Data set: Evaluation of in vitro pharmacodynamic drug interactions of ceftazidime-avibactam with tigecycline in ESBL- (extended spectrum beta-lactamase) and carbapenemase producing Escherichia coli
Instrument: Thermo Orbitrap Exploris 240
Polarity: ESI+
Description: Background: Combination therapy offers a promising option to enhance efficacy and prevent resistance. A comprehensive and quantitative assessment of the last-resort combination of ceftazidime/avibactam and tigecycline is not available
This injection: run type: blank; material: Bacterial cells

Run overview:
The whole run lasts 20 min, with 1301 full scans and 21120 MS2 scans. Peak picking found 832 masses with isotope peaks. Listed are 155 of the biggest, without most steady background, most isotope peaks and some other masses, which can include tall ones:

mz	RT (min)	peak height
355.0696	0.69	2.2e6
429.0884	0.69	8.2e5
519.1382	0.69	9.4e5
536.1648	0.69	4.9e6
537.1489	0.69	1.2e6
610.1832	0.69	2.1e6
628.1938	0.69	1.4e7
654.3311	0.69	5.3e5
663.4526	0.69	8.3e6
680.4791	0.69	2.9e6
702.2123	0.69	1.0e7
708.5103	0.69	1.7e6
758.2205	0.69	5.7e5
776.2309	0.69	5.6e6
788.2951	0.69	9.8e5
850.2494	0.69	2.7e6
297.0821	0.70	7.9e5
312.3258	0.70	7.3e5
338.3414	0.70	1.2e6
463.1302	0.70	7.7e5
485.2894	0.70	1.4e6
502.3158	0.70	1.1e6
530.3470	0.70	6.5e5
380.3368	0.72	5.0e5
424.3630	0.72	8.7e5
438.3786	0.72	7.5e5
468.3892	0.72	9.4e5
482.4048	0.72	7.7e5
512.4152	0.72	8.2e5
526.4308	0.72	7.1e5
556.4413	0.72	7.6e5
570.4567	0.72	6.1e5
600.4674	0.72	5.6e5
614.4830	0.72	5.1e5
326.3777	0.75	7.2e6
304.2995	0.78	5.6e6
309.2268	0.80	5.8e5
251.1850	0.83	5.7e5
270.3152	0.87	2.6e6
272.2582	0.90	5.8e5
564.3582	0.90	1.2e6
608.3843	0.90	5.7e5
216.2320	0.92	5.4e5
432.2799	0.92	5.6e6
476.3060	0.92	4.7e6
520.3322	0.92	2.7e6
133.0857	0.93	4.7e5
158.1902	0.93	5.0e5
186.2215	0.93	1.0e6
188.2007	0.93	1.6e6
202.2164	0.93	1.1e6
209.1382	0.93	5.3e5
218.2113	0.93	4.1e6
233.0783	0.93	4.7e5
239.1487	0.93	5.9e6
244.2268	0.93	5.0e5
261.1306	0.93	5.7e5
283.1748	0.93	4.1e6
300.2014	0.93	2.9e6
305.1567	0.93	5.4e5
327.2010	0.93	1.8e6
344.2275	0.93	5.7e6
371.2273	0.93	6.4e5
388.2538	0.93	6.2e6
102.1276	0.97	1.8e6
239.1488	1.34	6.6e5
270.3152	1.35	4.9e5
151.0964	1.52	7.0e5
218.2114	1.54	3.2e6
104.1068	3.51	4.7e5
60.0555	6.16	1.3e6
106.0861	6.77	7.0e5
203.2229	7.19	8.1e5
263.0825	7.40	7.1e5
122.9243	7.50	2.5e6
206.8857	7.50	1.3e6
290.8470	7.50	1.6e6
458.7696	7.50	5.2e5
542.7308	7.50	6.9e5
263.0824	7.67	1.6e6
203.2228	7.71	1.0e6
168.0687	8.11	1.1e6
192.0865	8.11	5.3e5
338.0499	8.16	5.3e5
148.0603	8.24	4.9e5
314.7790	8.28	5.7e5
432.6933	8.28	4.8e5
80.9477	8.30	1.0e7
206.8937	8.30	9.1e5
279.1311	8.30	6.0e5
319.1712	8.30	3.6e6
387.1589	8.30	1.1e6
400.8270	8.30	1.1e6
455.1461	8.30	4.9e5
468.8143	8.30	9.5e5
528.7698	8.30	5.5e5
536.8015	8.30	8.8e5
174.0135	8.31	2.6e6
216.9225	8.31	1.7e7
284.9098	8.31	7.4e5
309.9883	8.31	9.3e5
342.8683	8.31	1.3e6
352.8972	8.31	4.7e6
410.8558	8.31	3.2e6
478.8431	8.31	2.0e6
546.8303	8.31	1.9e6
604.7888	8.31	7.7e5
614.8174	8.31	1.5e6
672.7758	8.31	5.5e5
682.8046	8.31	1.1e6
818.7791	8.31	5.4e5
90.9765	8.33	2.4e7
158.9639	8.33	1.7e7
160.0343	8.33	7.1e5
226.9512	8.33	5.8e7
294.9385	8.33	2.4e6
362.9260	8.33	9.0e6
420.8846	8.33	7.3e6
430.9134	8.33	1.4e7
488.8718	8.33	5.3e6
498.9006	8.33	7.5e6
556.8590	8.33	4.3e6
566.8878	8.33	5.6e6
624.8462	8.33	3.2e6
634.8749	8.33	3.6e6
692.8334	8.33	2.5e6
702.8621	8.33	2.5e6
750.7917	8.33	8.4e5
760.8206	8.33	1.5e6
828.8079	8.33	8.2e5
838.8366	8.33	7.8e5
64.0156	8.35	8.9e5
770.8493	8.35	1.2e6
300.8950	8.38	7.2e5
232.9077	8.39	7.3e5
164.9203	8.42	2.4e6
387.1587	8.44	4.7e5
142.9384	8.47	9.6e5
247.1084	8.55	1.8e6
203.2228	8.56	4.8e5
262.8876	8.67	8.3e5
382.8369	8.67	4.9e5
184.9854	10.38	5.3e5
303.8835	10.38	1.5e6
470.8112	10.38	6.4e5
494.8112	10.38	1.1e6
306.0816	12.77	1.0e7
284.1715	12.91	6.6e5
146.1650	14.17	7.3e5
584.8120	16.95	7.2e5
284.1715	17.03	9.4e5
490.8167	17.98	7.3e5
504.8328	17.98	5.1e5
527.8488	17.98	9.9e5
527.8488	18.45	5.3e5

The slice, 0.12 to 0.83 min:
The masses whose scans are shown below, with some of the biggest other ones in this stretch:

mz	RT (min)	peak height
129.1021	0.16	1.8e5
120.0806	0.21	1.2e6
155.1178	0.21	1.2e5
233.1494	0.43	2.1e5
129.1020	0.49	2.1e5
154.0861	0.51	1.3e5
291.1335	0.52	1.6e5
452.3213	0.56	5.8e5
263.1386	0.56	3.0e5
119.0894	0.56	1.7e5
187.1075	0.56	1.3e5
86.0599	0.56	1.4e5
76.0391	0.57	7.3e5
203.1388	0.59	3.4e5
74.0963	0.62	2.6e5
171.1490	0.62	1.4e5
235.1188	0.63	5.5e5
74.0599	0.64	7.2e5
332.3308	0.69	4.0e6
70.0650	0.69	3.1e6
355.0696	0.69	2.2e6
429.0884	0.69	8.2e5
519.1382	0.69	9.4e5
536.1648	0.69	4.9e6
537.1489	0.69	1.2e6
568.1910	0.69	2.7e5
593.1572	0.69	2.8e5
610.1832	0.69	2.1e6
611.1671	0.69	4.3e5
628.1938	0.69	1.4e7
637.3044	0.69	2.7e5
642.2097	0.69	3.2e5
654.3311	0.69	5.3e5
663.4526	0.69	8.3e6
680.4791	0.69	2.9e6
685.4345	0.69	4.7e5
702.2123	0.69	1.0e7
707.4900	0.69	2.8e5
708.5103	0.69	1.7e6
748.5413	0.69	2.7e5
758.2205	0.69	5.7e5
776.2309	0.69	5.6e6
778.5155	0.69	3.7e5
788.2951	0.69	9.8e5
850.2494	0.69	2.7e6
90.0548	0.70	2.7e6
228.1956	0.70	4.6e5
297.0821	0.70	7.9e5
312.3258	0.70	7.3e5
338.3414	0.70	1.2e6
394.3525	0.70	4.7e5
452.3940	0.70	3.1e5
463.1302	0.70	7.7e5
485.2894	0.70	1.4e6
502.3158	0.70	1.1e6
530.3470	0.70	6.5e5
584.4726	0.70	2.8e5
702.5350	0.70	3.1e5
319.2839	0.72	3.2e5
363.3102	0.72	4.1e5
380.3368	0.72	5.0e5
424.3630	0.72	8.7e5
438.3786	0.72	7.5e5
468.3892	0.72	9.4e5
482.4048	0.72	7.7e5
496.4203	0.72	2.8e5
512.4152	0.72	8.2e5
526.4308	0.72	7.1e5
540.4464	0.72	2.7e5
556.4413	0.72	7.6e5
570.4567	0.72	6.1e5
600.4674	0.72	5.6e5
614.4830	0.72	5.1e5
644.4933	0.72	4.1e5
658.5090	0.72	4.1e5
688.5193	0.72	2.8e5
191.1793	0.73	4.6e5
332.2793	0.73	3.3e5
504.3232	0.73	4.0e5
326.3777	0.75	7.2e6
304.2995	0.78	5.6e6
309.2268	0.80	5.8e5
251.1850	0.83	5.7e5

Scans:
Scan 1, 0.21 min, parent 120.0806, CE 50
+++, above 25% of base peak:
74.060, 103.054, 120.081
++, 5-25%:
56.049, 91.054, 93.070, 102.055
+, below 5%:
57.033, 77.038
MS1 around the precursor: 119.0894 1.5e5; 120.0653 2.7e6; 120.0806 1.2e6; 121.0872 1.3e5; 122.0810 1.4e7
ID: Ion formula C8H10N+; adduct and structure open. Possibly formed in the source.
Peak assignments:
120.081 C8H10N+ precursor
103.054 C8H7+
93.070 C7H9+
91.054 C7H7+
77.038 C6H5+
56.049 C3H6N+

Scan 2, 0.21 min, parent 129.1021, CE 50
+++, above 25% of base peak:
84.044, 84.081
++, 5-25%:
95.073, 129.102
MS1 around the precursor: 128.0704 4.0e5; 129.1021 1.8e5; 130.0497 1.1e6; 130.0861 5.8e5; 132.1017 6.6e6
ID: Likely formula C6H12N2O ([M+H]+, ion C6H13N2O+).
Peak assignments:
129.102 C6H13N2O+ precursor
84.081 C5H10N+
84.044 C4H6NO+
Candidates for C6H12N2O [M+H]+, with the chance of each:
NC1CCCCNC1=O (0.13)
something else (0.87)

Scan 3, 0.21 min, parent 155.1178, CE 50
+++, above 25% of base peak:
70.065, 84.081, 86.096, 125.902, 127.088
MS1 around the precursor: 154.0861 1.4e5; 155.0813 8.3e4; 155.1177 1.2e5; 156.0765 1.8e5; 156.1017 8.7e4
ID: Ion formula C8H15N2O+; adduct and structure open.
Peak assignments:
86.096 C5H12N+
84.081 C5H10N+
70.065 C4H8N+

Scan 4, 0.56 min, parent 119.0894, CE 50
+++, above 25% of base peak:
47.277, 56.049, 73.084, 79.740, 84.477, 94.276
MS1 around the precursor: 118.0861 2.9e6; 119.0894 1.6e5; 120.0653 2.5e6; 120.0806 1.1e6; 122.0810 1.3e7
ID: Ion formula C5H12NO2+; adduct and structure open. What was isolated is the M+1 isotope of that ion.

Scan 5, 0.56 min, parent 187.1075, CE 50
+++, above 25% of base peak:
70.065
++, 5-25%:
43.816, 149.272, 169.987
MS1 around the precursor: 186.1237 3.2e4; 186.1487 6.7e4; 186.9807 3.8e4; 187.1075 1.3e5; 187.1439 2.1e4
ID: Likely formula C8H14N2O3 ([M+H]+, ion C8H15N2O3+). Likely class: Carboxylic acids and derivatives. This scan alone may not settle the call.
Peak assignments:
70.065 C4H8N+
Candidates for C8H14N2O3 [M+H]+, with the chance of each:
Alanyl-proline, CC(N)C(=O)N1CCCC1C(=O)O (0.14)
H-pro-ala-oh, CC(NC(=O)C1CCCN1)C(=O)O (0.05)
something else (0.81)

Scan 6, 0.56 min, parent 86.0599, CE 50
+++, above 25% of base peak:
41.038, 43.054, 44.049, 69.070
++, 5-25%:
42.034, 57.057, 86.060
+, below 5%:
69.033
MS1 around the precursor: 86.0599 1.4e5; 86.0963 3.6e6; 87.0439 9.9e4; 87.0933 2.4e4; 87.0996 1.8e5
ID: Likely formula C4H7NO ([M+H]+, ion C4H8NO+). The spectrum may be mixed.
Peak assignments:
86.060 C4H8NO+ precursor
69.033 C4H5O+
44.049 C2H6N+
43.054 C3H7+
42.034 C2H4N+
41.038 C3H5+
Candidates for C4H7NO [M+H]+, with the chance of each:
pyrrolidin-3-one, O=C1CCNC1 (0.10)
2-methylazetidin-3-one, CC1NCC1=O (0.03)
something else (0.87)

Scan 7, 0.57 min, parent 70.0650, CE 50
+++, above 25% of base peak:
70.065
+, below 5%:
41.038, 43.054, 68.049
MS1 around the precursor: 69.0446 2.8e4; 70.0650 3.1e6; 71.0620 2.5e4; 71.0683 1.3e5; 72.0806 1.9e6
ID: Ion formula C4H8N+; adduct and structure open.
Peak assignments:
70.065 C4H8N+ precursor
43.054 C3H7+
41.038 C3H5+

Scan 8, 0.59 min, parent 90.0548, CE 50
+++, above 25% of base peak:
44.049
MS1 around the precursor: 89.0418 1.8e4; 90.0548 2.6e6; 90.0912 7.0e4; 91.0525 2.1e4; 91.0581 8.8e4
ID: Tentatively Alanine, CC(N)C(=O)O (C3H7NO2, [M+H]+).
Peak assignments:
44.049 C2H6N+
Candidates for C3H7NO2 [M+H]+, with the chance of each:
Alanine, CC(N)C(=O)O (0.51)
Sarcosine, CNCC(=O)O (0.13)
something else (0.36)

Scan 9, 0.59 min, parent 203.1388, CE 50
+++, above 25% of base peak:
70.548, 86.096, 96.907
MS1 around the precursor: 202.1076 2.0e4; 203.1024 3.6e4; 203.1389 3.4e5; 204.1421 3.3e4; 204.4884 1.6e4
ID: Likely formula C9H18N2O3 ([M+H]+, ion C9H19N2O3+). This scan alone may not settle the call.
Peak assignments:
86.096 C5H12N+
Candidates for C9H18N2O3 [M+H]+, with the chance of each:
Ala-Leu, CC(C)CC(NC(=O)C(C)N)C(=O)O (0.48)
Ala-Ile, CCC(C)C(NC(=O)C(C)N)C(=O)O (0.09)
something else (0.43)

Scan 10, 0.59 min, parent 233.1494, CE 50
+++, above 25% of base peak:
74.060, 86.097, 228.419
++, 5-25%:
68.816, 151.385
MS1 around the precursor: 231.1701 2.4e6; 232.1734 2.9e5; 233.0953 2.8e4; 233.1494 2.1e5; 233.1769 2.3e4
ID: Likely formula C10H20N2O4 ([M+H]+, ion C10H21N2O4+).
Peak assignments:
86.097 C5H12N+
74.060 C3H8NO+
Candidates for C10H20N2O4 [M+H]+, with the chance of each:
Threonylleucine, CC(C)CC(NC(=O)C(N)C(C)O)C(=O)O (0.11)
Thr-Ile, CCC(C)C(NC(=O)C(N)C(C)O)C(=O)O (0.05)
something else (0.84)

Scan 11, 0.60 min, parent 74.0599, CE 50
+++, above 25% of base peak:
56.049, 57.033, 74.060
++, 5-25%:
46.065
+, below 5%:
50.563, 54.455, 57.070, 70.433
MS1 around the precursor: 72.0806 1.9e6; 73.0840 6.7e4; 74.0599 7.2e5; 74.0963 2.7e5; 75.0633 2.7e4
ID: Likely formula C3H7NO ([M+H]+, ion C3H8NO+).
Peak assignments:
74.060 C3H8NO+ precursor
57.033 C3H5O+
56.049 C3H6N+
46.065 C2H8N+
Candidates for C3H7NO [M+H]+, with the chance of each:
Aminoacetone, CC(=O)CN (0.39)
Propanamide, CCC(N)=O (0.09)
2-aminoprop-2-en-1-ol, C=C(N)CO (0.03)
something else (0.49)

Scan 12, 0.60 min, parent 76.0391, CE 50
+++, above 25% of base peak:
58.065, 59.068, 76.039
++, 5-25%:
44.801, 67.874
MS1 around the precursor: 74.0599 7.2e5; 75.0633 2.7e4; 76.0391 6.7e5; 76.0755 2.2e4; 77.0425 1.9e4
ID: Ion formula probably C2H6NO2+. Some main peaks are unassigned, so the spectrum may be mixed.

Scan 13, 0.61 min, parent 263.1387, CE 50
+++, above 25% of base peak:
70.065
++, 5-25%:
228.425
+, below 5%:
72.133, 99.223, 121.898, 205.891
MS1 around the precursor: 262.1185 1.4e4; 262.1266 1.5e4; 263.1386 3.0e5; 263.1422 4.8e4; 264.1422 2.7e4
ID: Likely formula C14H18N2O3 ([M+H]+, ion C14H19N2O3+). This scan alone may not settle the call.
Peak assignments:
70.065 C4H8N+
Candidates for C14H18N2O3 [M+H]+, with the chance of each:
Prolylyphenylalanine, O=C(O)C(Cc1ccccc1)NC(=O)C1CCCN1 (0.29)
something else (0.71)

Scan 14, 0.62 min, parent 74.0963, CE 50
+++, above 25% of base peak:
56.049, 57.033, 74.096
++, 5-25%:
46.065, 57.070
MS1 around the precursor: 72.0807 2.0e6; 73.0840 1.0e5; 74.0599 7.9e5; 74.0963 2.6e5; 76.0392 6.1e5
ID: Likely formula C4H11N ([M+H]+, ion C4H12N+). The spectrum may be mixed.

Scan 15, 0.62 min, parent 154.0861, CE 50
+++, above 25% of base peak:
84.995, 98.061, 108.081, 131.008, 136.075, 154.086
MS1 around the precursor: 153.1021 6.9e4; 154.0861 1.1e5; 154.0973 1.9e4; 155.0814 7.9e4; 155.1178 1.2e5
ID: Ion formula C8H12NO2+; adduct and structure open.

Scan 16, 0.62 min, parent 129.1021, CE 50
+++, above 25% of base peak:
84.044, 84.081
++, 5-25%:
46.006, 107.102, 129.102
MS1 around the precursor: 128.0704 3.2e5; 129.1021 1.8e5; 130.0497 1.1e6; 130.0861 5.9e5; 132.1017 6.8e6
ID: Likely formula C6H12N2O ([M+H]+, ion C6H13N2O+).
Peak assignments:
129.102 C6H13N2O+ precursor
84.081 C5H10N+
84.044 C4H6NO+
Candidates for C6H12N2O [M+H]+, with the chance of each:
NC1CCCCNC1=O (0.13)
something else (0.87)

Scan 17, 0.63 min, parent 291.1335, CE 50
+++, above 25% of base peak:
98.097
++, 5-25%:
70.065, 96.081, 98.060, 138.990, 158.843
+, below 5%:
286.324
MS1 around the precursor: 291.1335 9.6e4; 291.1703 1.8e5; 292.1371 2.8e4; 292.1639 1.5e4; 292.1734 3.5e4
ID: Likely formula C15H18N2O4 ([M+H]+, ion C15H19N2O4+). The spectrum may be mixed.
Peak assignments:
98.097 C6H12N+
98.060 C5H8NO+
96.081 C6H10N+
70.065 C4H8N+

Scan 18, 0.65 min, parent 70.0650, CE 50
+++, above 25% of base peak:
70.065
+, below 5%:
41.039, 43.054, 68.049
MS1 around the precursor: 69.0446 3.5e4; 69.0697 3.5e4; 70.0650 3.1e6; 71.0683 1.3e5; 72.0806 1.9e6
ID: Ion formula C4H8N+; adduct and structure open. Possibly formed in the source.
Peak assignments:
70.065 C4H8N+ precursor
43.054 C3H7+
41.039 C3H5+

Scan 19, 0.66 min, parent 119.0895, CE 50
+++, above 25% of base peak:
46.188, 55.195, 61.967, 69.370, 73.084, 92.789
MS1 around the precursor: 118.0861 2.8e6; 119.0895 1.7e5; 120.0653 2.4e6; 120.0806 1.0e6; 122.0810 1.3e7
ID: Ion formula C5H12NO2+; adduct and structure open. What was isolated is the M+1 isotope of that ion.

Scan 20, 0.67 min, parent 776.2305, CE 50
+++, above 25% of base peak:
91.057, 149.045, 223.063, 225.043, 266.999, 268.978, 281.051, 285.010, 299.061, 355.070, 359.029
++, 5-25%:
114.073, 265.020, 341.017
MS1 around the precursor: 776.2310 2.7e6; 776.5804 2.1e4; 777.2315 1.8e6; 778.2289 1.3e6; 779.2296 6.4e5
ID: Small ions: 149.045 C5H9O5+. No confident formula. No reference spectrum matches.

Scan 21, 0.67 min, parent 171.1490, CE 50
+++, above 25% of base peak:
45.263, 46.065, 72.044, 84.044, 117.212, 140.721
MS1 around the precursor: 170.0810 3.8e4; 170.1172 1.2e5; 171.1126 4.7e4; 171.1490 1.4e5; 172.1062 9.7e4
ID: Likely formula C9H18N2O ([M+H]+, ion C9H19N2O+).
Peak assignments:
84.044 C4H6NO+
72.044 C3H6NO+
46.065 C2H8N+

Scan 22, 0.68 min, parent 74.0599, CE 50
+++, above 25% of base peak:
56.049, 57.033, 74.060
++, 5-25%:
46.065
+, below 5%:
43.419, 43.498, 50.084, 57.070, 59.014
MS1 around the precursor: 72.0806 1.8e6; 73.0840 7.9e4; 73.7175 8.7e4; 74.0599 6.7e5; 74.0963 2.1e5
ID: Likely formula C3H7NO ([M+H]+, ion C3H8NO+).
Peak assignments:
74.060 C3H8NO+ precursor
57.033 C3H5O+
56.049 C3H6N+
46.065 C2H8N+
Candidates for C3H7NO [M+H]+, with the chance of each:
Aminoacetone, CC(=O)CN (0.39)
Propanamide, CCC(N)=O (0.09)
2-aminoprop-2-en-1-ol, C=C(N)CO (0.03)
something else (0.49)

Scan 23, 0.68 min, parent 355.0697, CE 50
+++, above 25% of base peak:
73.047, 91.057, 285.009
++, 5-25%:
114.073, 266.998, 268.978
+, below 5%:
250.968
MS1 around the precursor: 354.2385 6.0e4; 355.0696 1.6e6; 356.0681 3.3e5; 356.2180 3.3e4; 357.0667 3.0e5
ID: Likely siloxane background ion.

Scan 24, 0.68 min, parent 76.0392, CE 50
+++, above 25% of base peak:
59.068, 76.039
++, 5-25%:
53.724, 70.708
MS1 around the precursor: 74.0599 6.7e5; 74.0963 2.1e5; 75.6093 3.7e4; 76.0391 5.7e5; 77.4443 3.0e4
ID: Ion formula probably C2H6NO2+. This scan alone may not settle the call.

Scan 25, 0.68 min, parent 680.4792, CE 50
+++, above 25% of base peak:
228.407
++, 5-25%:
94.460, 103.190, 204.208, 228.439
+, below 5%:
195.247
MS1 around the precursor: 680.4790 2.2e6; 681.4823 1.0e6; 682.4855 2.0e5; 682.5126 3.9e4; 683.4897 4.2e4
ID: Ion formula C42H67NO4P+; adduct and structure open. Another ion of the same compound would help confirm this. Some main peaks are unassigned, so the spectrum may be mixed.

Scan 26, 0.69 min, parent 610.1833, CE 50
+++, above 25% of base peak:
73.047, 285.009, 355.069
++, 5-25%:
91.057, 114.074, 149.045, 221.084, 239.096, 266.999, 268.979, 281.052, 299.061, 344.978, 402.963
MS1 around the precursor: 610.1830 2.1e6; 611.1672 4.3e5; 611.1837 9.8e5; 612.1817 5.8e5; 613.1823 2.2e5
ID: Likely siloxane background ion.

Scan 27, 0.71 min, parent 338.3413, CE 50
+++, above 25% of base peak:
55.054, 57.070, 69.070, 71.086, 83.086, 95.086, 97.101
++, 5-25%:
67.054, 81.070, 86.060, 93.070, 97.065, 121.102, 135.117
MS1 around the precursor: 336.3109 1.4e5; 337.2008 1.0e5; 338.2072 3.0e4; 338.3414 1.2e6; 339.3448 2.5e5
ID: Likely formula C22H43NO ([M+H]+, ion C22H44NO+). Likely class: Fatty Acyls.
Peak assignments:
135.117 C10H15+
97.101 C7H13+
97.065 C6H9O+
95.086 C7H11+
93.070 C7H9+
86.060 C4H8NO+
83.086 C6H11+
81.070 C6H9+
71.086 C5H11+
69.070 C5H9+
67.054 C5H7+
57.070 C4H9+
55.054 C4H7+

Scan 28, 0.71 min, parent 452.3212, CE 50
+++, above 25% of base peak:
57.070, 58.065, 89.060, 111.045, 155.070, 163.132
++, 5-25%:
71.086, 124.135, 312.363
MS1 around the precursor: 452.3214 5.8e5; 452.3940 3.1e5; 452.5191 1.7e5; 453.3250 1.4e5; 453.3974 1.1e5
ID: Ion formula C22H46NO8+; adduct and structure open.
Peak assignments:
163.132 C8H19O3+
155.070 C8H11O3+
111.045 C6H7O2+
89.060 C4H9O2+
71.086 C5H11+
57.070 C4H9+

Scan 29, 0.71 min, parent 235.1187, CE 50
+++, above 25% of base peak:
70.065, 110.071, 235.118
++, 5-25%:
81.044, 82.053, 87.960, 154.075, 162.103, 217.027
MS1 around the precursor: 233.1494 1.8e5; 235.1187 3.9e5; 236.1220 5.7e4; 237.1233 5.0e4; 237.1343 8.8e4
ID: [M+H]+, C11H14N4O2, O=C1NC(Cc2cnc[nH]2)C(=O)N2CCCC12, Cyclo(his-pro) [level 2].
Peak assignments:
235.118 C11H15N4O2+ precursor
162.103 C9H12N3+
110.071 C5H8N3+ histidine immonium
81.044 C4H5N2+ (piece *Cc1cnc[nH]1)
70.065 C4H8N+ pyrrolinium (proline/pyrrolidine immonium)

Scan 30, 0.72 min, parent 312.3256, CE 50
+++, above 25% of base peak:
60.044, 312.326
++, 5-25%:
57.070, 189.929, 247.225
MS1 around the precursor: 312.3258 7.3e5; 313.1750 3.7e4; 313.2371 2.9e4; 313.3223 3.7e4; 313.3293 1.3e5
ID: Ion formula C20H42NO+; adduct and structure open.
Peak assignments:
312.326 C20H42NO+ precursor
60.044 C2H6NO+
57.070 C4H9+

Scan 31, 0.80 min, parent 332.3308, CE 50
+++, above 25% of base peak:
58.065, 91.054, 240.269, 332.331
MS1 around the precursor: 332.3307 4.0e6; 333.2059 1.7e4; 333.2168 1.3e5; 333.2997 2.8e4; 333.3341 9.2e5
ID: Benzyl-dimethyl-tetradecylammonium, CCCCCCCCCCCCCC[N+](C)(C)Cc1ccccc1 or a close isomer (C23H42N, [M]+).
Peak assignments:
332.331 C23H42N+ precursor
240.269 C16H34N+
91.054 C7H7+
58.065 C3H8N+

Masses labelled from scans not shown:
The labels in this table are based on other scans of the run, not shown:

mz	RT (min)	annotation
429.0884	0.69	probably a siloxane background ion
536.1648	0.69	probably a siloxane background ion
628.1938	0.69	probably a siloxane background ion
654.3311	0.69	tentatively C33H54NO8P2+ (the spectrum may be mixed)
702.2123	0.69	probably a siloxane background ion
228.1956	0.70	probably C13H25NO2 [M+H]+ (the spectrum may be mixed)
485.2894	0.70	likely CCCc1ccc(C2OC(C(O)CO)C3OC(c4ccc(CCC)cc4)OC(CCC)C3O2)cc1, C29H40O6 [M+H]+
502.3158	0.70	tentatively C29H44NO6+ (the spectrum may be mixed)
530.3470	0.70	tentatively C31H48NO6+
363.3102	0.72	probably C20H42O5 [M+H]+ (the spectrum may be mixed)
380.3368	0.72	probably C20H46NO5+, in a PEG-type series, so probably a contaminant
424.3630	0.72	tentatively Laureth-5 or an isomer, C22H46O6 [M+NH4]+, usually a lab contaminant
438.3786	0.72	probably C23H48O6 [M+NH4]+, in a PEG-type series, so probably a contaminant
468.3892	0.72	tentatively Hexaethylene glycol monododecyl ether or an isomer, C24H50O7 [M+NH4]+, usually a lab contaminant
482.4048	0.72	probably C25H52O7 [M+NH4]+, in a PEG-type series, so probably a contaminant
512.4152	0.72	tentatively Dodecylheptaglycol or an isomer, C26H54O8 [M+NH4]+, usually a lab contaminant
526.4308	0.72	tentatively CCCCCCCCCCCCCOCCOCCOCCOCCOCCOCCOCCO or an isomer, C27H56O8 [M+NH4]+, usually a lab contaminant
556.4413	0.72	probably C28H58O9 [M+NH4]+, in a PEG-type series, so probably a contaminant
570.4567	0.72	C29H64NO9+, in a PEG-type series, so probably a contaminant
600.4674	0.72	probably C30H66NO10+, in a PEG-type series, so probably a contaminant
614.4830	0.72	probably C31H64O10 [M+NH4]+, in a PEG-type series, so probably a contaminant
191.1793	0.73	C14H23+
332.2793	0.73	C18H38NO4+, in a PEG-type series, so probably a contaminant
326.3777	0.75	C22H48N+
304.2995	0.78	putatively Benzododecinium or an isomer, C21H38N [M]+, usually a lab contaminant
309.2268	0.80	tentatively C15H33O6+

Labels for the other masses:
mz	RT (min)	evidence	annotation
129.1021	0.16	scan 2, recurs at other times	probably C6H12N2O [M+H]+ (perhaps background, or a peak's tail)
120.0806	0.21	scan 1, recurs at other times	C8H10N+ (perhaps background, or a peak's tail)
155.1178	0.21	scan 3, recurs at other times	C8H15N2O+ (perhaps background, or a peak's tail)
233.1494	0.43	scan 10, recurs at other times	probably C10H20N2O4 [M+H]+ (perhaps background, or a peak's tail)
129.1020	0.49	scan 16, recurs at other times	probably C6H12N2O [M+H]+ (perhaps background, or a peak's tail)
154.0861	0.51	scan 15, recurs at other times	probably C8H12NO2+ (perhaps background, or a peak's tail)
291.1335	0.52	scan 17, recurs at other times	probably C15H18N2O4 [M+H]+ (the spectrum may be mixed) (perhaps background, or a peak's tail)
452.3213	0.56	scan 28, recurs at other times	C22H46NO8+ (perhaps background, or a peak's tail)
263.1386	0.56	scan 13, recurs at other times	probably C14H18N2O3 [M+H]+ (perhaps background, or a peak's tail)
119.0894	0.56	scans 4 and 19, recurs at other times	perhaps an isotope peak of C5H12NO2+ (perhaps background, or a peak's tail)
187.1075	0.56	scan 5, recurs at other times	probably C8H14N2O3 [M+H]+ (perhaps background, or a peak's tail)
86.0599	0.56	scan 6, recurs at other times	probably C4H7NO [M+H]+ (the spectrum may be mixed) (perhaps background, or a peak's tail)
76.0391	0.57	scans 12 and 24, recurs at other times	tentatively C2H6NO2+ (the spectrum may be mixed) (perhaps background, or a peak's tail)
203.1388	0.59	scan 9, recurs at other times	probably C9H18N2O3 [M+H]+ (perhaps background, or a peak's tail)
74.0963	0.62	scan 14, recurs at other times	probably C4H11N [M+H]+ (the spectrum may be mixed) (perhaps background, or a peak's tail)
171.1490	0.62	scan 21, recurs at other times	probably C9H18N2O [M+H]+ (perhaps background, or a peak's tail)
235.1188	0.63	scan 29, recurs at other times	putatively Cyclo(his-pro), C11H14N4O2 [M+H]+ (perhaps background, or a peak's tail)
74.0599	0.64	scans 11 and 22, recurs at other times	probably C3H7NO [M+H]+ (perhaps background, or a peak's tail)
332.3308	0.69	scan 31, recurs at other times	Benzyl-dimethyl-tetradecylammonium or an isomer, C23H42N [M]+, usually a lab contaminant (perhaps background, or a peak's tail)
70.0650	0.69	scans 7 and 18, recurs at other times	C4H8N+ (perhaps background, or a peak's tail)
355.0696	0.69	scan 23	probably a siloxane background ion
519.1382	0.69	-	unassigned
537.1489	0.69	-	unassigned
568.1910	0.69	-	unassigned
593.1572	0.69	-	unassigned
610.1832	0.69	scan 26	probably a siloxane background ion
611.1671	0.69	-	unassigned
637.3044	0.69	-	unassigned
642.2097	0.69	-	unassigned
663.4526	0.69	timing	probably [M+H]+ of the molecule that gives 680.4791 (C42H63O4P)
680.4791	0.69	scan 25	probably C42H67NO4P+ (the spectrum may be mixed), which with 663.4526 and 685.4345 fits [M+NH4]+ of C42H63O4P
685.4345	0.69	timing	probably [M+Na]+ of the molecule that gives 680.4791 (C42H63O4P)
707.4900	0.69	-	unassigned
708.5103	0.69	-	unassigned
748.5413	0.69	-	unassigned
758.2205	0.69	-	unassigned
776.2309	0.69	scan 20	unassigned
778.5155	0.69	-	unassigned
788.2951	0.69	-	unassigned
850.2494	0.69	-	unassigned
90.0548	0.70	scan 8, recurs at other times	tentatively Alanine, C3H7NO2 [M+H]+ (perhaps background, or a peak's tail)
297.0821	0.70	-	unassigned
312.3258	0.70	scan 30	C20H42NO+
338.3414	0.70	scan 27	probably C22H43NO [M+H]+
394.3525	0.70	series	likely a PEG-type polymer or detergent, one of a series 44.026 Da apart in neutral mass
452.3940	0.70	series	likely a PEG-type polymer or detergent, one of a series 44.026 Da apart in neutral mass
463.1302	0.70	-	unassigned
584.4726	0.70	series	likely a PEG-type polymer or detergent, one of a series 44.026 Da apart in neutral mass
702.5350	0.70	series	likely a PEG-type polymer or detergent, one of a series 44.026 Da apart in neutral mass
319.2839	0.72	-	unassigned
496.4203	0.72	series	likely a PEG-type polymer or detergent, one of a series 44.026 Da apart in neutral mass
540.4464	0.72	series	likely a PEG-type polymer or detergent, one of a series 44.026 Da apart in neutral mass
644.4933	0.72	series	likely a PEG-type polymer or detergent, one of a series 44.026 Da apart in neutral mass
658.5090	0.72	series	likely a PEG-type polymer or detergent, one of a series 44.026 Da apart in neutral mass
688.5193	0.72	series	likely a PEG-type polymer or detergent, one of a series 44.026 Da apart in neutral mass
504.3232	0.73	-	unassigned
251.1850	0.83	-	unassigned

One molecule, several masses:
- At 0.69 min, 3 masses probably come from one molecule, C42H63O4P: 680.4791 [M+NH4]+, 663.4526 [M+H]+ and 685.4345 [M+Na]+.